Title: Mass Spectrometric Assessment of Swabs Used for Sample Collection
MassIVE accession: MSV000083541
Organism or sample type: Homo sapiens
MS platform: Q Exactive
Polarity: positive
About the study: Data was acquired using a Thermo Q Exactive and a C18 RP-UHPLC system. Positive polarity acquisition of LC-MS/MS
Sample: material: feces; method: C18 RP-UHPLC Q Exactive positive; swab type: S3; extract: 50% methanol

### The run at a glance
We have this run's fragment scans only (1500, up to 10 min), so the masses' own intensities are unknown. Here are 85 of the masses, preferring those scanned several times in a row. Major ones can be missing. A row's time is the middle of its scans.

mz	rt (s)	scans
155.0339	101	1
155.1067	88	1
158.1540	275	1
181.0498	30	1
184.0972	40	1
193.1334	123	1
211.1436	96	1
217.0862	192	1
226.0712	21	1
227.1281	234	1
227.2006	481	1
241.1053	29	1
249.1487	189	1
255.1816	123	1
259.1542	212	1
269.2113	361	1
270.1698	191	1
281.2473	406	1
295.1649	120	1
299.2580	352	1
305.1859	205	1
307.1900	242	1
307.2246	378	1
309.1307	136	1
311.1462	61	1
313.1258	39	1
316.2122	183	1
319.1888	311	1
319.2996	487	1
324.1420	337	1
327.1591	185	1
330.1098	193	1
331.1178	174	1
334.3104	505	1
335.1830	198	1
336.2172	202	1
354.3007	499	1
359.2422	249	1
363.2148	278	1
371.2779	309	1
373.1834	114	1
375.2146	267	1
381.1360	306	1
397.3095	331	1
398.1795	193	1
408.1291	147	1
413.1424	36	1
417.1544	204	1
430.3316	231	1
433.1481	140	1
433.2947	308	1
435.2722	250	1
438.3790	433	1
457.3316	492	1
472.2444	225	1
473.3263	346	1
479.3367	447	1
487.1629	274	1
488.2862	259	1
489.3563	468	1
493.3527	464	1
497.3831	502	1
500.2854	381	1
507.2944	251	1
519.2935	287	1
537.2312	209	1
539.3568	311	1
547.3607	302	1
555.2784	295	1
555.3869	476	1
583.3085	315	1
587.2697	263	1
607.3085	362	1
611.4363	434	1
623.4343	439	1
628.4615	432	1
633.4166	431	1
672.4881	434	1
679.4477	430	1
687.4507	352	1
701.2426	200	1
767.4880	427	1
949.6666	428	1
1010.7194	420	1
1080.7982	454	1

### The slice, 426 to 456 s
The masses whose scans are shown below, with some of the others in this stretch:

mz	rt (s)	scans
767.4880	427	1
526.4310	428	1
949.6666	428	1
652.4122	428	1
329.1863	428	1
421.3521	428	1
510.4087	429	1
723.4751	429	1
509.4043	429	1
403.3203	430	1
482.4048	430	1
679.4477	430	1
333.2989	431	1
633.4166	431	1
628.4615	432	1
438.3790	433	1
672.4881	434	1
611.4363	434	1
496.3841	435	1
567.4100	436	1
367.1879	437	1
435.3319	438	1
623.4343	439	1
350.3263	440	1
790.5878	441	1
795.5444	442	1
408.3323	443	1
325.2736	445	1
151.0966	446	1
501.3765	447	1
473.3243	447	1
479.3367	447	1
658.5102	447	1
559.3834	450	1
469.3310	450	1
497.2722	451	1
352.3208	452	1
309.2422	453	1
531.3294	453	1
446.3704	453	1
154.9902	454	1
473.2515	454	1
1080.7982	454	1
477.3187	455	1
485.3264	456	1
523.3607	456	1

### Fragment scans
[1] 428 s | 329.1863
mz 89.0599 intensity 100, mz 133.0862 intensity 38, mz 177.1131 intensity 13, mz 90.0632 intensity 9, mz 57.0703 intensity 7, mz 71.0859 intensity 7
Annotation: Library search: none. No formula scored well. Low-mass fragments fit 133.0862 C6H13O3+, 89.0599 C4H9O2+, 71.0859 C5H11+, 57.0703 C4H9+. Often a marker: 133.0862 (polyethylene glycol unit), 89.0599 (polyethylene glycol unit); isomers are possible.

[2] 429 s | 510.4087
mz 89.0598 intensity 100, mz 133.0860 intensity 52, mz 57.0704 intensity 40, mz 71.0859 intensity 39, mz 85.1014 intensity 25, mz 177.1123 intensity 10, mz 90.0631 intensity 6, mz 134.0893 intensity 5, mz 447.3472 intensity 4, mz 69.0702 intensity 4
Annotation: Likely formula C27H56O8 ([M+H]+, ion C27H57O8+). Estimated probability 0.84. Class: Organooxygen compounds. The selected precursor is its M+1 isotope peak.

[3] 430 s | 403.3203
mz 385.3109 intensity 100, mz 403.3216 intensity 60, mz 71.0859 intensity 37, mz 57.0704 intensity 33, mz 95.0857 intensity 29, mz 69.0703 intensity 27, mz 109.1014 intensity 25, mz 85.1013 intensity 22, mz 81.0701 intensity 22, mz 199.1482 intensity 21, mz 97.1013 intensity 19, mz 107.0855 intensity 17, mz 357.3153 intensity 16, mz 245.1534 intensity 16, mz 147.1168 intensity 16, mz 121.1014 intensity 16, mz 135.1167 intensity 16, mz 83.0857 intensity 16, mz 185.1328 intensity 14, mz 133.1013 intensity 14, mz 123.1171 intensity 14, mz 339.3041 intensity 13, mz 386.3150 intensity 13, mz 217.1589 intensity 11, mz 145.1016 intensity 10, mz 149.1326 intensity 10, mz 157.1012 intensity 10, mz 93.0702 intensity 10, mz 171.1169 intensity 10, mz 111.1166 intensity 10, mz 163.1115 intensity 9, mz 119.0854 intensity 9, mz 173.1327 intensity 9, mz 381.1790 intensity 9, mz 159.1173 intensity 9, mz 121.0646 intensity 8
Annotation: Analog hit: cholestan-6-oxo-3,5-diol (LMST01010126) | CC(C)CCCC(C)C1CCC2C3CC(=O)C4(O)CC(O)CCC4(C)C3CCC12C | [M+H-H2O]+ | delta +1.9793 | +O -CH2. That gives C26H43O3+. The scaffold is a hypothesis.
Peak formulas, by exact mass: 57.0704: C4H9+; 69.0703: C5H9+; 71.0859: C5H11+; 81.0701: C6H9+; 83.0857: C6H11+; 93.0702: C7H9+; 95.0857: C7H11+; 97.1013: C7H13+; 107.0855: C8H11+; 109.1014: C8H13+; 111.1166: C8H15+; 119.0854: C9H11+; 121.0646: C8H9O+; 121.1014: C9H13+; 123.1171: C9H15+; 133.1013: C10H13+; 135.1167: C10H15+; 145.1016: C11H13+; 147.1168: C11H15+; 149.1326: C11H17+; 157.1012: C12H13+; 159.1173: C12H15+; 163.1115: C11H15O+; 171.1169: C13H15+; 173.1327: C13H17+; 185.1328: C14H17+; 199.1482: C15H19+; 385.3109: C26H41O2+ (H2O lost); 403.3216: C26H43O3+ precursor

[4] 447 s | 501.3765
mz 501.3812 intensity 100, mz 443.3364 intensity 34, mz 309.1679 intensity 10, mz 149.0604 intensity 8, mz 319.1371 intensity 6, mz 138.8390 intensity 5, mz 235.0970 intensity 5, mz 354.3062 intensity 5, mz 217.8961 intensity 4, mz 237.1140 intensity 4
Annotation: Ion formula C26H54NaO7+; adduct and structure open. Another ion of the same compound would help confirm this.

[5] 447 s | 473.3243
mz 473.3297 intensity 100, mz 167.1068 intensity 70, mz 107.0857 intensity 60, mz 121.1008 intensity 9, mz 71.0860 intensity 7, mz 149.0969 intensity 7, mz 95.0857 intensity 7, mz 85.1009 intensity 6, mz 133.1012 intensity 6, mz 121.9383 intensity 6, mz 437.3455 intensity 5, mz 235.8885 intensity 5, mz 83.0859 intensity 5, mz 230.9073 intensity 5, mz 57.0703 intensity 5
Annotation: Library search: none. Ranked ion formulas (unconfirmed): C29H45O5+, score 0.30. Low-mass fragments fit 149.0969 C10H13O+, 133.1012 C10H13+, 121.1008 C9H13+, 107.0857 C8H11+, 95.0857 C7H11+, 85.1009 C6H13+, 83.0859 C6H11+, 71.0860 C5H11+, 57.0703 C4H9+.

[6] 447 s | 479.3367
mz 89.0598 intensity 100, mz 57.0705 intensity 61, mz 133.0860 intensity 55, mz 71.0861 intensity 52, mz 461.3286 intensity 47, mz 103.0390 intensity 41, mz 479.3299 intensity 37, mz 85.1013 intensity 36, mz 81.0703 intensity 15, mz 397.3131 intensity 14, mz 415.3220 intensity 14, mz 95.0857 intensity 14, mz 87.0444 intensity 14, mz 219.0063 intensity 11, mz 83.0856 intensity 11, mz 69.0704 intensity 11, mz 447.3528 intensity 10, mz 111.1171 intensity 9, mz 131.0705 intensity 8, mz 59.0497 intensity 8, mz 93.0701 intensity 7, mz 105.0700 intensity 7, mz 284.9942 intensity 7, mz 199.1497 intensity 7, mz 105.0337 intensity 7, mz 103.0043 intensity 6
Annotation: Ion formula C28H47O6+; adduct and structure open. Estimated probability 0.95.
Peak formulas, by exact mass: 57.0705: C4H9+; 59.0497: C3H7O+; 69.0704: C5H9+; 71.0861: C5H11+; 81.0703: C6H9+; 83.0856: C6H11+; 85.1013: C6H13+; 87.0444: C4H7O2+; 93.0701: C7H9+; 95.0857: C7H11+; 103.0390: C4H7O3+; 105.0337: C7H5O+; 105.0700: C8H9+; 111.1171: C8H15+; 131.0705: C6H11O3+; 415.3220: C27H43O3+ (CH2O2 + H2O lost); 461.3286: C28H45O5+ (H2O lost)

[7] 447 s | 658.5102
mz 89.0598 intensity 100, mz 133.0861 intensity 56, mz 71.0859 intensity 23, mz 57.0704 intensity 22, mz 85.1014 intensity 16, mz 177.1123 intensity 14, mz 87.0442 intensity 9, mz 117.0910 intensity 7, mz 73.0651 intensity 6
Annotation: [M+NH4]+ of C33H68O11; a weak lead is C13-Alcohol-10-ethoxylate, CCCCCCCCCCCCCOCCOCCOCCOCCOCCOCCOCCOCCOCCOCCO or something close to it. Estimated probability 0.52. Class: Organooxygen compounds.
Peak formulas, by exact mass: 57.0704: C4H9+; 71.0859: C5H11+; 73.0651: C4H9O+; 85.1014: C6H13+; 87.0442: C4H7O2+; 89.0598: C4H9O2+; 117.0910: C6H13O2+; 133.0861: C6H13O3+; 177.1123: C8H17O4+
Candidates for C33H68O11 [M+NH4]+, with the chance of each: 0.38 C13-Alcohol-10-ethoxylate, CCCCCCCCCCCCCOCCOCCOCCOCCOCCOCCOCCOCCOCCOCCO; 0.04 CC(C)CCCCCCCCCCOCCOCCOCCOCCOCCOCCOCCOCCOCCOCCO; 0.58 something else

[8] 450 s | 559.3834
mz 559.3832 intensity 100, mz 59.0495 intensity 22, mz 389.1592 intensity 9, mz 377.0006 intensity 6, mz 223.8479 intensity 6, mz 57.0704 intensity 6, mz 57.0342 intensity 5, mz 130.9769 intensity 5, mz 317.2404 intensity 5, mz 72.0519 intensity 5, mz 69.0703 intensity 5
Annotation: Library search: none. No formula scored well. Low-mass fragments fit 69.0703 C5H9+, 59.0495 C3H7O+, 57.0704 C4H9+, 57.0342 C3H5O+.

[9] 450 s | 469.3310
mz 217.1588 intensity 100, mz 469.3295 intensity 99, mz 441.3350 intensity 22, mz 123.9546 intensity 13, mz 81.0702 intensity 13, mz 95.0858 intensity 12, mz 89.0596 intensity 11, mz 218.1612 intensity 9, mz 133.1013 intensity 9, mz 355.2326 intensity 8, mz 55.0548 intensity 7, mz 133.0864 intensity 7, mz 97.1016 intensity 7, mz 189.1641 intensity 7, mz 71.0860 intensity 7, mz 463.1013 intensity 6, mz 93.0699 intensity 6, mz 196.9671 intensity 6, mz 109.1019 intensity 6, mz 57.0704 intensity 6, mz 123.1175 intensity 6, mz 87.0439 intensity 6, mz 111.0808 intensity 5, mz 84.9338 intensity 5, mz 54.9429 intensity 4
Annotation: Best ion formula, uncertain: C30H45O4+. Estimated probability 0.86.
Peak formulas, by exact mass: 55.0548: C4H7+; 57.0704: C4H9+; 71.0860: C5H11+; 81.0702: C6H9+; 87.0439: C4H7O2+; 93.0699: C7H9+; 95.0858: C7H11+; 97.1016: C7H13+; 109.1019: C8H13+; 111.0808: C7H11O+; 123.1175: C9H15+; 133.1013: C10H13+; 189.1641: C14H21+; 217.1588: C15H21O+; 469.3295: C30H45O4+ precursor

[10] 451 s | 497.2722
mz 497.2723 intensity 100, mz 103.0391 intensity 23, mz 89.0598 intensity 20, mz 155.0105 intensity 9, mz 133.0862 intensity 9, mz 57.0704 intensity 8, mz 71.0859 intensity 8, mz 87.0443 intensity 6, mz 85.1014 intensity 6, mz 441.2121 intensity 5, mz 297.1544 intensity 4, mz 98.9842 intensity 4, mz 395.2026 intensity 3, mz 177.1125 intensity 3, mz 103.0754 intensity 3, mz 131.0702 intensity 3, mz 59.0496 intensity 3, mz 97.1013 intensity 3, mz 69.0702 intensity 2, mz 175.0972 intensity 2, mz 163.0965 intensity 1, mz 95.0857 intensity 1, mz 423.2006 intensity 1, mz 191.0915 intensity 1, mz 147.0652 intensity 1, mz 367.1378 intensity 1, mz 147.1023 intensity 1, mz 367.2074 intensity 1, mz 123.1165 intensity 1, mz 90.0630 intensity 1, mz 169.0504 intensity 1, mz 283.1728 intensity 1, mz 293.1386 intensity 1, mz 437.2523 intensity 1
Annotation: Likely formula C24H42O9 ([M+Na]+, ion C24H42NaO9+). A better scan would help confirm this. Estimated probability 0.85.
Peak formulas, by exact mass: 57.0704: C4H9+; 59.0496: C3H7O+; 69.0702: C5H9+; 71.0859: C5H11+; 85.1014: C6H13+; 87.0443: C4H7O2+; 89.0598: C4H9O2+; 95.0857: C7H11+; 97.1013: C7H13+; 103.0391: C4H7O3+; 103.0754: C5H11O2+; 123.1165: C9H15+; 131.0702: C6H11O3+; 133.0862: C6H13O3+; 147.0652: C6H11O4+; 147.1023: C7H15O3+; 163.0965: C7H15O4+; 169.0504: C8H9O4+; 175.0972: C8H15O4+; 177.1125: C8H17O4+; 191.0915: C8H15O5+; 297.1544: C12H25O8+; 367.1378: C16H24NaO8+; 423.2006: C20H32NaO8+ (C4H10O lost); 437.2523: C22H38NaO7+ (C2H4O2 lost); 497.2723: C24H42NaO9+ precursor

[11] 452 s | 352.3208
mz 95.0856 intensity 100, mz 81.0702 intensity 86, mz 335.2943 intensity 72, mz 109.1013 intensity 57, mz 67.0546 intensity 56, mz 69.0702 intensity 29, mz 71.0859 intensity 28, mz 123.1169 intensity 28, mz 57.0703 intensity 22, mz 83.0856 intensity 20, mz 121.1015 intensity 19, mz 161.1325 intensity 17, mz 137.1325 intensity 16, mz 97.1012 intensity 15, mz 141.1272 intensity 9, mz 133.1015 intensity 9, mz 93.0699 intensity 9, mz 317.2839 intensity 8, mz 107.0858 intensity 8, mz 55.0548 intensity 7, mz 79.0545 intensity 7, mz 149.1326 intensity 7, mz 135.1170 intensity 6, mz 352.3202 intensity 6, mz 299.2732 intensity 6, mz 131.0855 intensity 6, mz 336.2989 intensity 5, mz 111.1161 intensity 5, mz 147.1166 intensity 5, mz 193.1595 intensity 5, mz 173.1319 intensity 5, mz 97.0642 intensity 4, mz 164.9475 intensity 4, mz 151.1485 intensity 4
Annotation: A weak lead: FA 22:3, C22H38O2, [M+NH4]+. Estimated probability 0.51.
Peak formulas, by exact mass: 55.0548: C4H7+; 57.0703: C4H9+; 67.0546: C5H7+; 69.0702: C5H9+; 71.0859: C5H11+; 79.0545: C6H7+; 81.0702: C6H9+; 83.0856: C6H11+; 93.0699: C7H9+; 95.0856: C7H11+; 97.0642: C6H9O+; 97.1012: C7H13+; 107.0858: C8H11+; 109.1013: C8H13+; 111.1161: C8H15+; 121.1015: C9H13+; 123.1169: C9H15+; 131.0855: C10H11+; 133.1015: C10H13+; 135.1170: C10H15+; 137.1325: C10H17+; 141.1272: C9H17O+; 147.1166: C11H15+; 149.1326: C11H17+; 151.1485: C11H19+; 161.1325: C12H17+; 173.1319: C13H17+; 193.1595: C13H21O+; 299.2732: C22H35+ (2 H2O + NH3 lost); 317.2839: C22H37O+ (H2O + NH3 lost); 335.2943: C22H39O2+ (NH3 lost); 352.3202: C22H42NO2+ precursor

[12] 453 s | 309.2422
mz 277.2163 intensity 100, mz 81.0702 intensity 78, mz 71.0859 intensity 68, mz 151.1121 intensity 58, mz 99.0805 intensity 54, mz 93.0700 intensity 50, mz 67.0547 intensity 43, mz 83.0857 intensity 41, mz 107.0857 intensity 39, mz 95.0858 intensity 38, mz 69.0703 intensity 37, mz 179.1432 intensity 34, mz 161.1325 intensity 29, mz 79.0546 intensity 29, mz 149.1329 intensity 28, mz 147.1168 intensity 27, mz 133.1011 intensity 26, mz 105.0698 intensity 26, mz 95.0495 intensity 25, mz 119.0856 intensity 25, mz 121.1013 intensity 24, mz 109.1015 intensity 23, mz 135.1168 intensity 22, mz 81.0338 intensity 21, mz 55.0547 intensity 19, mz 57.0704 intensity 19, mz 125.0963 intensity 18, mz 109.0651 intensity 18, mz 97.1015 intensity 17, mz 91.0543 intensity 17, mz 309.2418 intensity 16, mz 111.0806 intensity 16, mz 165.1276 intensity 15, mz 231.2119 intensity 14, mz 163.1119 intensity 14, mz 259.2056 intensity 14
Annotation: A weak lead: FA 18:3;O methyl ester, C19H32O3, [M+H]+. Estimated probability 0.63.
Peak formulas, by exact mass: 55.0547: C4H7+; 57.0704: C4H9+; 67.0547: C5H7+; 69.0703: C5H9+; 71.0859: C5H11+; 79.0546: C6H7+; 81.0338: C5H5O+; 81.0702: C6H9+; 83.0857: C6H11+; 91.0543: C7H7+; 93.0700: C7H9+; 95.0495: C6H7O+; 95.0858: C7H11+; 97.1015: C7H13+; 99.0805: C6H11O+; 105.0698: C8H9+; 107.0857: C8H11+; 109.0651: C7H9O+; 109.1015: C8H13+; 111.0806: C7H11O+; 119.0856: C9H11+; 121.1013: C9H13+; 125.0963: C8H13O+; 133.1011: C10H13+; 135.1168: C10H15+; 147.1168: C11H15+; 149.1329: C11H17+; 151.1121: C10H15O+; 161.1325: C12H17+; 163.1119: C11H15O+; 165.1276: C11H17O+; 179.1432: C12H19O+; 231.2119: C17H27+ (C2H6O3 lost); 259.2056: C18H27O+; 277.2163: C18H29O2+ (CH4O lost); 309.2418: C19H33O3+ precursor

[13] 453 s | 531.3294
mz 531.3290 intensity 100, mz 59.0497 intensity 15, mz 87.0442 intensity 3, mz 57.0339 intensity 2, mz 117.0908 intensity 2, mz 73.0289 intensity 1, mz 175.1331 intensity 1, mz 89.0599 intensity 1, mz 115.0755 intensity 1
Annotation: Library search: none. Ranked ion formulas (unconfirmed): C29H48NaO7+, score 0.43; C24H52O10P+, score 0.41; C31H47O7+, score 0.11. Low-mass fragments fit 87.0442 C4H7O2+, 73.0289 C3H5O2+, 59.0497 C3H7O+, 57.0339 C3H5O+.

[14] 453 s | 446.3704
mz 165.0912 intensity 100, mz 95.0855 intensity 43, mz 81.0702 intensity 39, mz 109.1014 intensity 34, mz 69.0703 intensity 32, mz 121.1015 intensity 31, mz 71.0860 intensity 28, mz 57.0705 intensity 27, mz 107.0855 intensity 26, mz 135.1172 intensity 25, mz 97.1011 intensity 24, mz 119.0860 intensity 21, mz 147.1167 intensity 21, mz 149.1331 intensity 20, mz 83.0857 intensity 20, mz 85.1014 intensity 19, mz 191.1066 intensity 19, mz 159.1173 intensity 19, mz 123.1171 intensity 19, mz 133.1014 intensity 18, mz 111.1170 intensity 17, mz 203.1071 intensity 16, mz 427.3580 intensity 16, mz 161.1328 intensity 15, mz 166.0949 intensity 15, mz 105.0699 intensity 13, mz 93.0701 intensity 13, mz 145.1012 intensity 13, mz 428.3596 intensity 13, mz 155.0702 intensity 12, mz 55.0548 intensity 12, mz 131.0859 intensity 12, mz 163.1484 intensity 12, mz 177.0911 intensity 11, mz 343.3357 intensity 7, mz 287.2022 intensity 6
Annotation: Best ion formula, uncertain: C29H49O3+. The selected precursor is its M+1 isotope peak. Estimated probability 0.72.

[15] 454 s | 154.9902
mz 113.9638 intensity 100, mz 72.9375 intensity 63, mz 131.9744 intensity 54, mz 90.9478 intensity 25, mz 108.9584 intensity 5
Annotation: Reads as inorganic or metal-containing ion. Estimated probability 0.80.

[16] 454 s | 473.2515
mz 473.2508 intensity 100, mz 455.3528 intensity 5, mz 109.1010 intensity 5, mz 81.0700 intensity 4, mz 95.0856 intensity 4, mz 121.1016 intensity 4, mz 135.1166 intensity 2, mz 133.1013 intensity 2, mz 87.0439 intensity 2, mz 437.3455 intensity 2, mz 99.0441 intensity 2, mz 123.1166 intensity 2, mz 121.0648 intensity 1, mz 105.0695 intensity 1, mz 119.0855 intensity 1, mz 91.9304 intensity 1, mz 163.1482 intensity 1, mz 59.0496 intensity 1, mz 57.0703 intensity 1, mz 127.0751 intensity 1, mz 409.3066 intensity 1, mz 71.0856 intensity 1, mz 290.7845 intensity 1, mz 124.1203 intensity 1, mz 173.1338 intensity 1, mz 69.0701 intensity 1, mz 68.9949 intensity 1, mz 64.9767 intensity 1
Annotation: Best ion formula, uncertain: C25H38NaO7+. The call may need more than this one scan. Estimated probability 0.51.
Peak formulas, by exact mass: 57.0703: C4H9+; 59.0496: C3H7O+; 68.9949: CH2NaO2+; 69.0701: C5H9+; 71.0856: C5H11+; 81.0700: C6H9+; 87.0439: C4H7O2+; 95.0856: C7H11+; 99.0441: C5H7O2+; 105.0695: C8H9+; 109.1010: C8H13+; 119.0855: C9H11+; 121.0648: C8H9O+; 121.1016: C9H13+; 123.1166: C9H15+; 127.0751: C7H11O2+; 133.1013: C10H13+; 135.1166: C10H15+; 163.1482: C12H19+; 473.2508: C25H38NaO7+ precursor

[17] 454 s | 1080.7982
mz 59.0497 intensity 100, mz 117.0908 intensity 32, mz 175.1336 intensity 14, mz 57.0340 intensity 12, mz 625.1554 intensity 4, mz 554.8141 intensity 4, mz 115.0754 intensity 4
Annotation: Tentatively CC(O)COC(C)COC(C)COC(C)COC(C)COC(C)COC(C)COC(C)COC(C)COC(C)COC(C)COC(C)COC(C)COC(C)COC(C)COC(C)COC(C)COC(C)CO (C54H110O19, [M+NH4]+). Estimated probability 0.56. Class: Organooxygen compounds.
Peak formulas, by exact mass: 57.0340: C3H5O+; 59.0497: C3H7O+; 115.0754: C6H11O2+; 117.0908: C6H13O2+; 175.1336: C9H19O3+
Candidates for C54H110O19 [M+NH4]+, with the chance of each: 0.56 CC(O)COC(C)COC(C)COC(C)COC(C)COC(C)COC(C)COC(C)COC(C)COC(C)COC(C)COC(C)COC(C)COC(C)COC(C)COC(C)COC(C)COC(C)CO; 0.44 something else

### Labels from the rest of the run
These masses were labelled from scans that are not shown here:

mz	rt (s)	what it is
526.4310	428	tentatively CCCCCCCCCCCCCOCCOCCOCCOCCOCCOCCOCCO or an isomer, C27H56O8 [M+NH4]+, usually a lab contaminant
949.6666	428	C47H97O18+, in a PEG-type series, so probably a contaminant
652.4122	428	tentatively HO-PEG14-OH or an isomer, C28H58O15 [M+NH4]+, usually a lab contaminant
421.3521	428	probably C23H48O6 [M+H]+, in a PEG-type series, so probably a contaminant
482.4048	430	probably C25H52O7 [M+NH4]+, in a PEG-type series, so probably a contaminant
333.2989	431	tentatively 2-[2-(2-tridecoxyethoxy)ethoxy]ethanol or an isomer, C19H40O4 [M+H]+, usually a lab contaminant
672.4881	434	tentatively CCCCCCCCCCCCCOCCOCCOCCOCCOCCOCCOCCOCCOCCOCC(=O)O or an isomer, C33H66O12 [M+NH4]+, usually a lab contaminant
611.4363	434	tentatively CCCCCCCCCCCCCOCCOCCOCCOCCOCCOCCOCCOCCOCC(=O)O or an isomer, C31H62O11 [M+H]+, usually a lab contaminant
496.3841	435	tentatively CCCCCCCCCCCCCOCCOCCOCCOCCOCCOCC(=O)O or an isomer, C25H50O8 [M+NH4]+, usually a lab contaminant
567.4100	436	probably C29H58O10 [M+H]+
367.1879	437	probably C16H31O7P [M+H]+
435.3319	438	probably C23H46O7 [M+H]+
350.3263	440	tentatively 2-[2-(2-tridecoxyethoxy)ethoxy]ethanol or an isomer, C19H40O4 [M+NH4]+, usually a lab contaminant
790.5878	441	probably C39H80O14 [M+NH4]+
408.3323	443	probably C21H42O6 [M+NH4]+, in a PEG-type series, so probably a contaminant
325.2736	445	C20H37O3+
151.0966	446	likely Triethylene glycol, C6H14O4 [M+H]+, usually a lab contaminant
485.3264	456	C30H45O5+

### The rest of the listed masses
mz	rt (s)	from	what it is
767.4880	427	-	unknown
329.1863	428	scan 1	unknown
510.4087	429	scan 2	perhaps an isotope peak of C27H57O8+
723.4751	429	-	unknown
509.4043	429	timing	probably [M+H]+ of the molecule that gives 526.4310 (tentatively CCCCCCCCCCCCCOCCOCCOCCOCCOCCOCCOCCO or an isomer), usually a lab contaminant
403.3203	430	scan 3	C26H43O3+
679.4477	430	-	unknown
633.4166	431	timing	probably [M+Na]+ of the molecule that gives 611.4363 (C31H62O11), usually a lab contaminant
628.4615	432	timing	probably [M+NH4]+ of the molecule that gives 611.4363 (C31H62O11), usually a lab contaminant
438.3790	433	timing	probably [M+NH4]+ of the molecule that gives 421.3521 (C23H48O6), in a PEG-type series, so probably a contaminant
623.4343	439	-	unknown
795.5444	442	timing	probably [M+Na]+ of the molecule that gives 790.5878 (C39H80O14)
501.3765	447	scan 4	probably C26H54NaO7+
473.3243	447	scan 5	unknown
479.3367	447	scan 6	C28H47O6+
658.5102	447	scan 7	tentatively C13-Alcohol-10-ethoxylate or an isomer, C33H68O11 [M+NH4]+, usually a lab contaminant
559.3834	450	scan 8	unknown
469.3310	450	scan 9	tentatively C30H45O4+
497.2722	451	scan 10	probably C24H42O9 [M+Na]+
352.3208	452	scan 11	tentatively FA 22:3, C22H38O2 [M+NH4]+
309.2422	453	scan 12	tentatively FA 18:3;O methyl ester, C19H32O3 [M+H]+
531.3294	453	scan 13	unknown
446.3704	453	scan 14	perhaps an isotope peak of C29H49O3+
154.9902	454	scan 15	probably an inorganic or metal-containing ion
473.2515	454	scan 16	tentatively C25H38NaO7+
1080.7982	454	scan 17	tentatively CC(O)COC(C)COC(C)COC(C)COC(C)COC(C)COC(C)COC(C)COC(C)COC(C)COC(C)COC(C)COC(C)COC(C)COC(C)COC(C)COC(C)COC(C)CO, C54H110O19 [M+NH4]+, usually a lab contaminant
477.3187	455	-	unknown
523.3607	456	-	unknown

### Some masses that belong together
- At 428 s, 2 masses probably come from one molecule, tentatively CCCCCCCCCCCCCOCCOCCOCCOCCOCCOCCOCCO or an isomer (C27H56O8), usually a lab contaminant: 526.4310 [M+NH4]+ and 509.4043 [M+H]+.
- At 428 s, 2 masses probably come from one molecule, C23H48O6, in a PEG-type series, so probably a contaminant: 421.3521 [M+H]+ and 438.3790 [M+NH4]+.
- At 434 s, 3 masses probably come from one molecule, tentatively CCCCCCCCCCCCCOCCOCCOCCOCCOCCOCCOCCOCCOCC(=O)O or an isomer (C31H62O11), usually a lab contaminant: 611.4363 [M+H]+, 633.4166 [M+Na]+ and 628.4615 [M+NH4]+.
- At 441 s, 2 masses probably come from one molecule, C39H80O14: 790.5878 [M+NH4]+ and 795.5444 [M+Na]+.